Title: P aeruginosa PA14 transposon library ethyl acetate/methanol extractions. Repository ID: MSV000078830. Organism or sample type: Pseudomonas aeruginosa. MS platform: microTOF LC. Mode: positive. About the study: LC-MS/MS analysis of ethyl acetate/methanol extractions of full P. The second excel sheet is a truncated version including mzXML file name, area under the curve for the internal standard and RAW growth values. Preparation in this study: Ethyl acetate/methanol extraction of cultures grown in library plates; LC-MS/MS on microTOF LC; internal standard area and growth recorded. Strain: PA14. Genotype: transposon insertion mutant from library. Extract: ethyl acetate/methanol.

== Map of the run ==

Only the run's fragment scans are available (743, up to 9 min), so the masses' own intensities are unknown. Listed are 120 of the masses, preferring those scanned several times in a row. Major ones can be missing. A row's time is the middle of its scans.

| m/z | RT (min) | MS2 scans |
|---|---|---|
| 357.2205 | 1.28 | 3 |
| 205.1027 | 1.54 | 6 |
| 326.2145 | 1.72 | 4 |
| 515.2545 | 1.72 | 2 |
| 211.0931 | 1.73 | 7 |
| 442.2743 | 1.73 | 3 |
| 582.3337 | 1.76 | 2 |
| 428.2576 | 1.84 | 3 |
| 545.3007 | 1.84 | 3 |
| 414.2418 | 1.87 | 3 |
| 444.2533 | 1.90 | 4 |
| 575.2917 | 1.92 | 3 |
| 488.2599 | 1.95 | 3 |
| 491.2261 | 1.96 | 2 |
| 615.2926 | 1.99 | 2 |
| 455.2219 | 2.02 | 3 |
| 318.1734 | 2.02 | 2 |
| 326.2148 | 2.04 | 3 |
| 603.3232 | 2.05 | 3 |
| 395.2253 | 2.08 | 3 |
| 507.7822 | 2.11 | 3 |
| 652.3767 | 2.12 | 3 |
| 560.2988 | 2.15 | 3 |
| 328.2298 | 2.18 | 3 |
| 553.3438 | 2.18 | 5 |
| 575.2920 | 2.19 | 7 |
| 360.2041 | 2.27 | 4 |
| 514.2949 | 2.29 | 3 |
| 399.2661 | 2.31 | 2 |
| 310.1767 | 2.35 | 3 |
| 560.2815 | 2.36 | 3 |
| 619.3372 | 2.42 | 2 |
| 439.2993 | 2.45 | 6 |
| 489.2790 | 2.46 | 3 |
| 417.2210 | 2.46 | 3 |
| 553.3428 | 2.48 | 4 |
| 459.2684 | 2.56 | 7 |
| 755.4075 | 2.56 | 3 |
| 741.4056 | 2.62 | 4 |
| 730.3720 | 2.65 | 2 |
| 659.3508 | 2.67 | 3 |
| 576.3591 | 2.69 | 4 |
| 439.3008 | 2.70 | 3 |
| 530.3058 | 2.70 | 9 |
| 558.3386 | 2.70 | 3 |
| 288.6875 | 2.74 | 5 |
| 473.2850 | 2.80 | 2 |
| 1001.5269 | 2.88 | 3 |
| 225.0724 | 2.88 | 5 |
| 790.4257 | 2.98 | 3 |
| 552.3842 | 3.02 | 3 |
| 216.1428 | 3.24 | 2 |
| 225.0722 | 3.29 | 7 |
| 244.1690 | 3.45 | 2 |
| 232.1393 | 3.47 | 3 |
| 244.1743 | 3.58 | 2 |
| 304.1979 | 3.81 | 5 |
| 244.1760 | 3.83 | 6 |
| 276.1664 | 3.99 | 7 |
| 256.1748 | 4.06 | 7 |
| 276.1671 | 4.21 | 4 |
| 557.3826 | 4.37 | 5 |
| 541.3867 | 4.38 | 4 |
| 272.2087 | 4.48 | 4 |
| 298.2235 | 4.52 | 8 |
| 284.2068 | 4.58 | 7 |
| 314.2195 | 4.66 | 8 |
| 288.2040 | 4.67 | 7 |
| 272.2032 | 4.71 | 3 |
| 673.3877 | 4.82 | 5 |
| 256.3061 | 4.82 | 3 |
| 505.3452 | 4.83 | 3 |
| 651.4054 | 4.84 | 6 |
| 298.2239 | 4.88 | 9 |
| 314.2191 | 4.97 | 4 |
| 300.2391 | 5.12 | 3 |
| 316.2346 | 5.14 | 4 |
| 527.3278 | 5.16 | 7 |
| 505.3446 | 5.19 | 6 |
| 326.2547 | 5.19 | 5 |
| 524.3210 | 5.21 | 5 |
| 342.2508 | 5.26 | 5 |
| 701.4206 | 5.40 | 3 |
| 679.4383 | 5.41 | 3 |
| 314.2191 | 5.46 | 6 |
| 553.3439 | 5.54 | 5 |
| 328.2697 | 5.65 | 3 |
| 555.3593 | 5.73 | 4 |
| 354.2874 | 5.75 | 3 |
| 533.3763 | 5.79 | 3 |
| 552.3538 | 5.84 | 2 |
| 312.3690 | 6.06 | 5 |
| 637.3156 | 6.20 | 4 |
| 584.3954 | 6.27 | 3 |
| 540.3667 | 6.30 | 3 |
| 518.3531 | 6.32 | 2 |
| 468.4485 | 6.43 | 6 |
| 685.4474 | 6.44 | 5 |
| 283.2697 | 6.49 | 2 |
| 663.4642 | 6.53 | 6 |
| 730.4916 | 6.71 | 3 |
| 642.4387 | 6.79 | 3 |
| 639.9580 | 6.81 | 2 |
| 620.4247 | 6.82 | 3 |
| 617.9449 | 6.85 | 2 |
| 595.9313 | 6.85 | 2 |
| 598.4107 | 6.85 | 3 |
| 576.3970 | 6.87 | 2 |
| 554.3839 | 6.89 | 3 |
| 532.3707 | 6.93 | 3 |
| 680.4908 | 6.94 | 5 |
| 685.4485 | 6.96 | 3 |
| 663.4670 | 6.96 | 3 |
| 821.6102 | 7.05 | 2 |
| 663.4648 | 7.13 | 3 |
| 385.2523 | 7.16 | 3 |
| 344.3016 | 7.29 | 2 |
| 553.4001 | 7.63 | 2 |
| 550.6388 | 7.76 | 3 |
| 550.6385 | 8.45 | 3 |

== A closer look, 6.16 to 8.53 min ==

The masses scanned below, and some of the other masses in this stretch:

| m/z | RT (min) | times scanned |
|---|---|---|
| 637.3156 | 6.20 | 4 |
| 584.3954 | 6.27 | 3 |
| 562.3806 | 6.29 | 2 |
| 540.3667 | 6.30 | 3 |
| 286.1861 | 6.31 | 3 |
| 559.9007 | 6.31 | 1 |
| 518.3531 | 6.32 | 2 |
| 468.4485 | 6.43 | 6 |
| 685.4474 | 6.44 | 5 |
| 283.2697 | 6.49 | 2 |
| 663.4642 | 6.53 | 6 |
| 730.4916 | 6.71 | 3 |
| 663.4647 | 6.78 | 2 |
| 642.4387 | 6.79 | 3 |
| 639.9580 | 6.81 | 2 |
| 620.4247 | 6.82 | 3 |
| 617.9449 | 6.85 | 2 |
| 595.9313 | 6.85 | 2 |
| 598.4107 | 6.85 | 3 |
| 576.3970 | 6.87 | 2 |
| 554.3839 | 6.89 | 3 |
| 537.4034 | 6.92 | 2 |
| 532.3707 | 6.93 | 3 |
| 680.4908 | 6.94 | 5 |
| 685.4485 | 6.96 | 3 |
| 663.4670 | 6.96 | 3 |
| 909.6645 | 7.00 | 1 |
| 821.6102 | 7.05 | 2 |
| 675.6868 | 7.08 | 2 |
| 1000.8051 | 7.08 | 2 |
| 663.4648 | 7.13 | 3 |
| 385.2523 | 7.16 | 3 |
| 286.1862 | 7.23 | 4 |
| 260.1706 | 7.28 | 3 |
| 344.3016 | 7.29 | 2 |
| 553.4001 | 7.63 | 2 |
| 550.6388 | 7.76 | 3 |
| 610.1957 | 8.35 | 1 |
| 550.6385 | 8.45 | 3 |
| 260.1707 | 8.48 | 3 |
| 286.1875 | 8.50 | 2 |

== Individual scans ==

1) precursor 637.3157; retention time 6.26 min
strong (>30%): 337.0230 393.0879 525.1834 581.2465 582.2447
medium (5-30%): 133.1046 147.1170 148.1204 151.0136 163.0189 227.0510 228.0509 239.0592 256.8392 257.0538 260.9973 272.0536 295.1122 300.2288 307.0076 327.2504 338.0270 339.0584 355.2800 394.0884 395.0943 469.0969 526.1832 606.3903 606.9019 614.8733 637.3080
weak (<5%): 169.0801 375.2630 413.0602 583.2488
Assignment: Precursor loses C4H8 to 581.2465. Fragments: 581.2465 C29H43O8P2+, 393.0879 C15H23O8P2+. Tentative composition C33H51O8P2+. (p = 0.58).
Possible structures for C33H50O8P2 [M+H]+ (probability):
  CC(C)(C)c1ccc(OP2(=O)OCC3(CO2)COP(=O)(Oc2ccc(C(C)(C)C)cc2C(C)(C)C)OC3)c(C(C)(C)C)c1 (0.47)
  other (0.53)

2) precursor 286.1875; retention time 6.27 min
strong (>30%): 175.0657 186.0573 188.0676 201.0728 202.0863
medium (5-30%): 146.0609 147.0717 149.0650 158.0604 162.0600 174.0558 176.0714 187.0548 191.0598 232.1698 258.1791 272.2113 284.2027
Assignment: Probably not a sample metabolite as such: calcium adduct ion, CaC17H28N+. This scan alone may not settle the call. (p = 0.67)

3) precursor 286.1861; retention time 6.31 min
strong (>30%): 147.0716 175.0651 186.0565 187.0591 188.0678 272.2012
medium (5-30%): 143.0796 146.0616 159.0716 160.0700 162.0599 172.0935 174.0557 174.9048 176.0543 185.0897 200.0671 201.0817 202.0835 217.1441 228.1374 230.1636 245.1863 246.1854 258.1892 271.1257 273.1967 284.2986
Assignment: Probably not a sample metabolite as such: calcium adduct ion, CaC17H28N+. This scan alone may not settle the call. (p = 0.68)

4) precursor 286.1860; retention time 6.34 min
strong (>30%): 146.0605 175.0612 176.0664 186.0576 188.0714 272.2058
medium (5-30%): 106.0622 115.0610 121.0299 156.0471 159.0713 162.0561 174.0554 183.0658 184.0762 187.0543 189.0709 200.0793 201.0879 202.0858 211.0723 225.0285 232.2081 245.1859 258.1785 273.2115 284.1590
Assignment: Probably not a sample metabolite as such: calcium adduct ion, CaC17H28N+. This scan alone may not settle the call. (p = 0.62)

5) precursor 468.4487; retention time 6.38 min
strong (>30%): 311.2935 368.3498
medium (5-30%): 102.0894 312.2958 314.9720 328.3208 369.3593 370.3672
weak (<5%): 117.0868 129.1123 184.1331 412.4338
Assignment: Fragment formulas: 368.3498 C23H46NO2+, 328.3208 C20H42NO2+, 311.2935 C20H39O2+, 102.0894 C5H12NO+. [M+H]+ of C29H57NO3; a weak lead is CCCCCCCCCCCCCCCCCC(=O)OCCN1C(C)(C)CC(O)CC1(C)C or something close to it. (p = 0.66)

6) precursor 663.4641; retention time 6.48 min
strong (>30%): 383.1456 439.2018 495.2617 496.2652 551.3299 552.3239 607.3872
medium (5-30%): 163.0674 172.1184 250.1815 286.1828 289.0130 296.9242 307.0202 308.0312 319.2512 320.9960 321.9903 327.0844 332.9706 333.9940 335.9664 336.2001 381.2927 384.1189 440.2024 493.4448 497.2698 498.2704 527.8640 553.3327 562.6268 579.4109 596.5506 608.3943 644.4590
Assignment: Fragments: 551.3299 C34H48O4P+, 495.2617 C30H40O4P+, 439.2018 C26H32O4P+. Likely Tris(2,4-di-tert-butylphenyl)phosphate, CC(C)(C)c1ccc(OP(=O)(Oc2ccc(C(C)(C)C)cc2C(C)(C)C)Oc2ccc(C(C)(C)C)cc2C(C)(C)C)c(C(C)(C)C)c1 (C42H63O4P, [M+H]+). (p = 0.80).
Possible structures for C42H63O4P [M+H]+ (probability):
  Tris(2,4-di-tert-butylphenyl)phosphate, CC(C)(C)c1ccc(OP(=O)(Oc2ccc(C(C)(C)C)cc2C(C)(C)C)Oc2ccc(C(C)(C)C)cc2C(C)(C)C)c(C(C)(C)C)c1 (0.80)
  other (0.20)

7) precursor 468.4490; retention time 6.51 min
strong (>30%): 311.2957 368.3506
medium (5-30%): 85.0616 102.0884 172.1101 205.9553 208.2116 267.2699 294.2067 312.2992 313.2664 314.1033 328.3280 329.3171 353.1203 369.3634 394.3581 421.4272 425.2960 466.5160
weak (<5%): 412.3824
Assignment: Assigned ions: 368.3506 C23H46NO2+, 311.2957 C20H39O2+, 267.2699 C18H35O+. [M+H]+ of C29H57NO3; a weak lead is CCCCCCCCCCCCCCCCCC(=O)OCCN1C(C)(C)CC(O)CC1(C)C or something close to it. (p = 0.66)

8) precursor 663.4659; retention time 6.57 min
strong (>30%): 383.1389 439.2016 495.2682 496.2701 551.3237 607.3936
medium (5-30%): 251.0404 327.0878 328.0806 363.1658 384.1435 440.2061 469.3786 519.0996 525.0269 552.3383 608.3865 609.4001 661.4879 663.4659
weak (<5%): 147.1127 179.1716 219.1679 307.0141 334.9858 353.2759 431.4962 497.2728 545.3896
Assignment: Assigned ions: 551.3237 C34H48O4P+, 495.2682 C30H40O4P+, 439.2016 C26H32O4P+. Likely Tris(2,4-di-tert-butylphenyl)phosphate, CC(C)(C)c1ccc(OP(=O)(Oc2ccc(C(C)(C)C)cc2C(C)(C)C)Oc2ccc(C(C)(C)C)cc2C(C)(C)C)c(C(C)(C)C)c1 (C42H63O4P, [M+H]+). (p = 0.82). Likely class: Organic phosphoric acids and derivatives.
Possible structures for C42H63O4P [M+H]+ (probability):
  Tris(2,4-di-tert-butylphenyl)phosphate, CC(C)(C)c1ccc(OP(=O)(Oc2ccc(C(C)(C)C)cc2C(C)(C)C)Oc2ccc(C(C)(C)C)cc2C(C)(C)C)c(C(C)(C)C)c1 (0.82)
  other (0.18)

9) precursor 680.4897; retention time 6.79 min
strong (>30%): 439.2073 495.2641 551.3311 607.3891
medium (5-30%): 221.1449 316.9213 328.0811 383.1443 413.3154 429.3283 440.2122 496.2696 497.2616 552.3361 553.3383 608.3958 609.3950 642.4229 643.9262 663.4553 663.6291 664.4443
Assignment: Precursor loses NH3 to 663.4553. Fragments: 607.3891 C38H56O4P+, 551.3311 C34H48O4P+, 495.2641 C30H40O4P+, 439.2073 C26H32O4P+. Likely Tris(2,4-di-tert-butylphenyl)phosphate, CC(C)(C)c1ccc(OP(=O)(Oc2ccc(C(C)(C)C)cc2C(C)(C)C)Oc2ccc(C(C)(C)C)cc2C(C)(C)C)c(C(C)(C)C)c1 (C42H63O4P, [M+NH4]+). (p = 0.83). Likely class: Organic phosphoric acids and derivatives.
Possible structures for C42H63O4P [M+NH4]+ (probability):
  Tris(2,4-di-tert-butylphenyl)phosphate, CC(C)(C)c1ccc(OP(=O)(Oc2ccc(C(C)(C)C)cc2C(C)(C)C)Oc2ccc(C(C)(C)C)cc2C(C)(C)C)c(C(C)(C)C)c1 (0.83)
  other (0.17)

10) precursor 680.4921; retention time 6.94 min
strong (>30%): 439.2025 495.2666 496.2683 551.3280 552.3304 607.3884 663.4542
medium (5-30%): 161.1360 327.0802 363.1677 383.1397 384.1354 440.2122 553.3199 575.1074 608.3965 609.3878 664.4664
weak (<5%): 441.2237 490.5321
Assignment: Peaks explained: 551.3280 C34H48O4P+, 495.2666 C30H40O4P+, 439.2025 C26H32O4P+. [M+NH4]+ of C42H63O4P; best candidate, uncertain: Tris(2,4-di-tert-butylphenyl)phosphate, CC(C)(C)c1ccc(OP(=O)(Oc2ccc(C(C)(C)C)cc2C(C)(C)C)Oc2ccc(C(C)(C)C)cc2C(C)(C)C)c(C(C)(C)C)c1. (p = 0.61).
Possible structures for C42H63O4P [M+NH4]+ (probability):
  Tris(2,4-di-tert-butylphenyl)phosphate, CC(C)(C)c1ccc(OP(=O)(Oc2ccc(C(C)(C)C)cc2C(C)(C)C)Oc2ccc(C(C)(C)C)cc2C(C)(C)C)c(C(C)(C)C)c1 (0.61)
  other (0.39)

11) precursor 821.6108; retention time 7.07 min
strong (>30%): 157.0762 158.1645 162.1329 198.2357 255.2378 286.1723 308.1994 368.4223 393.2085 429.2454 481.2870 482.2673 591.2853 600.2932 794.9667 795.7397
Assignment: Tentative composition C48H86O8P+. This scan alone may not settle the call.

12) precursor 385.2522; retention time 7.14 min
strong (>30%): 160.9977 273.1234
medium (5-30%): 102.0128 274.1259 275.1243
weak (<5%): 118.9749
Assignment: Fragment formulas: 273.1234 C11H21N4S2+, 118.9749 C2H3N2S2+. C19H37N4S2+; most likely C19H36N4S2 as [M+H]+. No structure assigned. (p = 0.71).
Possible structures for C19H36N4S2 [M+H]+ (probability):
  6-(dioctylamino)-1H-1,3,5-triazine-2,4-dithione, CCCCCCCCN(CCCCCCCC)c1nc(=S)[nH]c(=S)[nH]1 (0.10)
  6-[bis(2-ethylhexyl)amino]-1H-1,3,5-triazine-2,4-dithione, CCCCC(CC)CN(CC(CC)CCCC)c1nc(=S)[nH]c(=S)[nH]1 (0.06)
  other (0.84)

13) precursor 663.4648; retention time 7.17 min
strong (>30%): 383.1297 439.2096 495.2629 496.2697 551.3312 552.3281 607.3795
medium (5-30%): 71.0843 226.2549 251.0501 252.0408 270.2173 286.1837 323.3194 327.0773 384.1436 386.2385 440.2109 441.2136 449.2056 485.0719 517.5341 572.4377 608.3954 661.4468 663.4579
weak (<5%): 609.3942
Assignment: Peaks explained: 551.3312 C34H48O4P+, 495.2629 C30H40O4P+, 71.0843 C5H11+. Likely Tris(2,4-di-tert-butylphenyl)phosphate, CC(C)(C)c1ccc(OP(=O)(Oc2ccc(C(C)(C)C)cc2C(C)(C)C)Oc2ccc(C(C)(C)C)cc2C(C)(C)C)c(C(C)(C)C)c1 (C42H63O4P, [M+H]+). (p = 0.81). Likely class: Organic phosphoric acids and derivatives.
Possible structures for C42H63O4P [M+H]+ (probability):
  Tris(2,4-di-tert-butylphenyl)phosphate, CC(C)(C)c1ccc(OP(=O)(Oc2ccc(C(C)(C)C)cc2C(C)(C)C)Oc2ccc(C(C)(C)C)cc2C(C)(C)C)c(C(C)(C)C)c1 (0.81)
  other (0.19)

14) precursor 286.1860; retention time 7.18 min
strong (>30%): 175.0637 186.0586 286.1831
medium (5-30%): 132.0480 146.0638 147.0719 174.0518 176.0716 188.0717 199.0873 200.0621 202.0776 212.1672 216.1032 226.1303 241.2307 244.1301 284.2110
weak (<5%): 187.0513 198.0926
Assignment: Probably not a sample metabolite as such: calcium adduct ion, CaC15H29NNa+. (p = 0.79)

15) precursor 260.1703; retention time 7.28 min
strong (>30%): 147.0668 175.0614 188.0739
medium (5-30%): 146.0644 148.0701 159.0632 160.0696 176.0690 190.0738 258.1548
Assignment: Probably not a sample metabolite as such: calcium adduct ion, CaC15H26N+. This scan alone may not settle the call. (p = 0.70)

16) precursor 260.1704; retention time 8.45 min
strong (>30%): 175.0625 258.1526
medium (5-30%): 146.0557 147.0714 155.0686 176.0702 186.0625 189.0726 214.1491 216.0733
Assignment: Probably not a sample metabolite as such: calcium adduct ion, CaC15H26N+. This scan alone may not settle the call. (p = 0.76)

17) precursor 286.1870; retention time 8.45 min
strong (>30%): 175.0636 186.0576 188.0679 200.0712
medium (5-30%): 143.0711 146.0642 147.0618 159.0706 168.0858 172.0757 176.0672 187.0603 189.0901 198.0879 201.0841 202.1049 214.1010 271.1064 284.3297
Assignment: Probably not a sample metabolite as such: calcium adduct ion, CaC17H28N+. This scan alone may not settle the call. (p = 0.60)

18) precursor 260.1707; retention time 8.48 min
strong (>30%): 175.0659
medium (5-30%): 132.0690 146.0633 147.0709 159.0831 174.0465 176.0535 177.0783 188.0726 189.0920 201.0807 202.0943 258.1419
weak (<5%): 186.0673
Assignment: Probably not a sample metabolite as such: calcium adduct ion, CaC15H26N+. This scan alone may not settle the call. (p = 0.62)

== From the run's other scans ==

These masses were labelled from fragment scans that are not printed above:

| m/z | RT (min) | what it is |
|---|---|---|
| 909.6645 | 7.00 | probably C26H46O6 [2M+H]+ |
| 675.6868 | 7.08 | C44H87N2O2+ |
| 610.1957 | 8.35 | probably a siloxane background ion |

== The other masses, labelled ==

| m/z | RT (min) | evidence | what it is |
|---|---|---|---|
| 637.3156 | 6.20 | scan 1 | tentatively C33H51O8P2+ |
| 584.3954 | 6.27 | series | likely a PEG-type polymer or detergent, one of a series with steps of C2H4O |
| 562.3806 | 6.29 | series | likely a PEG-type polymer or detergent, one of a series with steps of C2H4O |
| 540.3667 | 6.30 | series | likely a PEG-type polymer or detergent, one of a series with steps of C2H4O |
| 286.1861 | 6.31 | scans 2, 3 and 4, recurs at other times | probably a calcium adduct ion (perhaps background, or a peak's tail) |
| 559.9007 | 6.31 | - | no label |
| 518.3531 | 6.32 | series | likely a PEG-type polymer or detergent, one of a series with steps of C2H4O |
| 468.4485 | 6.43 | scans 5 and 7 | tentatively CCCCCCCCCCCCCCCCCC(=O)OCCN1C(C)(C)CC(O)CC1(C)C or an isomer, C29H57NO3 [M+H]+, usually a lab contaminant |
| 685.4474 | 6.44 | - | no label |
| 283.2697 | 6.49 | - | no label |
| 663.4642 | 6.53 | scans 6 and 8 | likely Tris(2,4-di-tert-butylphenyl)phosphate, C42H63O4P [M+H]+, usually a lab contaminant |
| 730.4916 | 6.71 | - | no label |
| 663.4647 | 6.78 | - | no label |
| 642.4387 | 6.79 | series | likely a PEG-type polymer or detergent, one of a series with steps of C2H4O |
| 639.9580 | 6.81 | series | likely a PEG-type polymer or detergent, one of a series with steps of C2H4O |
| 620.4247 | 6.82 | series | likely a PEG-type polymer or detergent, one of a series with steps of C2H4O |
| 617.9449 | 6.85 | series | likely a PEG-type polymer or detergent, one of a series with steps of C2H4O |
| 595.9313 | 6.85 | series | likely a PEG-type polymer or detergent, one of a series with steps of C2H4O |
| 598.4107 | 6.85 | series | likely a PEG-type polymer or detergent, one of a series with steps of C2H4O |
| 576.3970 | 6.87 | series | likely a PEG-type polymer or detergent, one of a series with steps of C2H4O |
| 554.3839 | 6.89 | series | likely a PEG-type polymer or detergent, one of a series with steps of C2H4O |
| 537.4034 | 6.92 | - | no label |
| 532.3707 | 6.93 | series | likely a PEG-type polymer or detergent, one of a series with steps of C2H4O |
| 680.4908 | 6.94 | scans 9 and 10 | likely Tris(2,4-di-tert-butylphenyl)phosphate, C42H63O4P [M+NH4]+, usually a lab contaminant |
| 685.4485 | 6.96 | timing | probably [M+Na]+ of the molecule that gives 680.4908 (likely Tris(2,4-di-tert-butylphenyl)phosphate), usually a lab contaminant |
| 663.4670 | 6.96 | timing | probably [M+H]+ of the molecule that gives 680.4908 (likely Tris(2,4-di-tert-butylphenyl)phosphate), usually a lab contaminant |
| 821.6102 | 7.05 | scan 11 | tentatively C48H86O8P+ |
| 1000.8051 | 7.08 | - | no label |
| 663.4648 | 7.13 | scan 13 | likely Tris(2,4-di-tert-butylphenyl)phosphate, C42H63O4P [M+H]+, usually a lab contaminant |
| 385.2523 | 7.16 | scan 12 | probably C19H36N4S2 [M+H]+ |
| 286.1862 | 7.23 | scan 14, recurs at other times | probably a calcium adduct ion (perhaps background, or a peak's tail) |
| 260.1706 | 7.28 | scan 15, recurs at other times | probably a calcium adduct ion (perhaps background, or a peak's tail) |
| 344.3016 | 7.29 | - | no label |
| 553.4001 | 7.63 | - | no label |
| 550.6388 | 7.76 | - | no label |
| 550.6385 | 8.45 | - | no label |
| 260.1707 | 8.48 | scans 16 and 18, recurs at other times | probably a calcium adduct ion (perhaps background, or a peak's tail) |
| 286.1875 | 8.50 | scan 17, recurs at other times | probably a calcium adduct ion (perhaps background, or a peak's tail) |

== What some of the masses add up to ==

- At 6.94 min, 3 masses probably come from one molecule, likely Tris(2,4-di-tert-butylphenyl)phosphate (C42H63O4P), usually a lab contaminant: 680.4908 [M+NH4]+, 663.4670 [M+H]+ and 685.4485 [M+Na]+.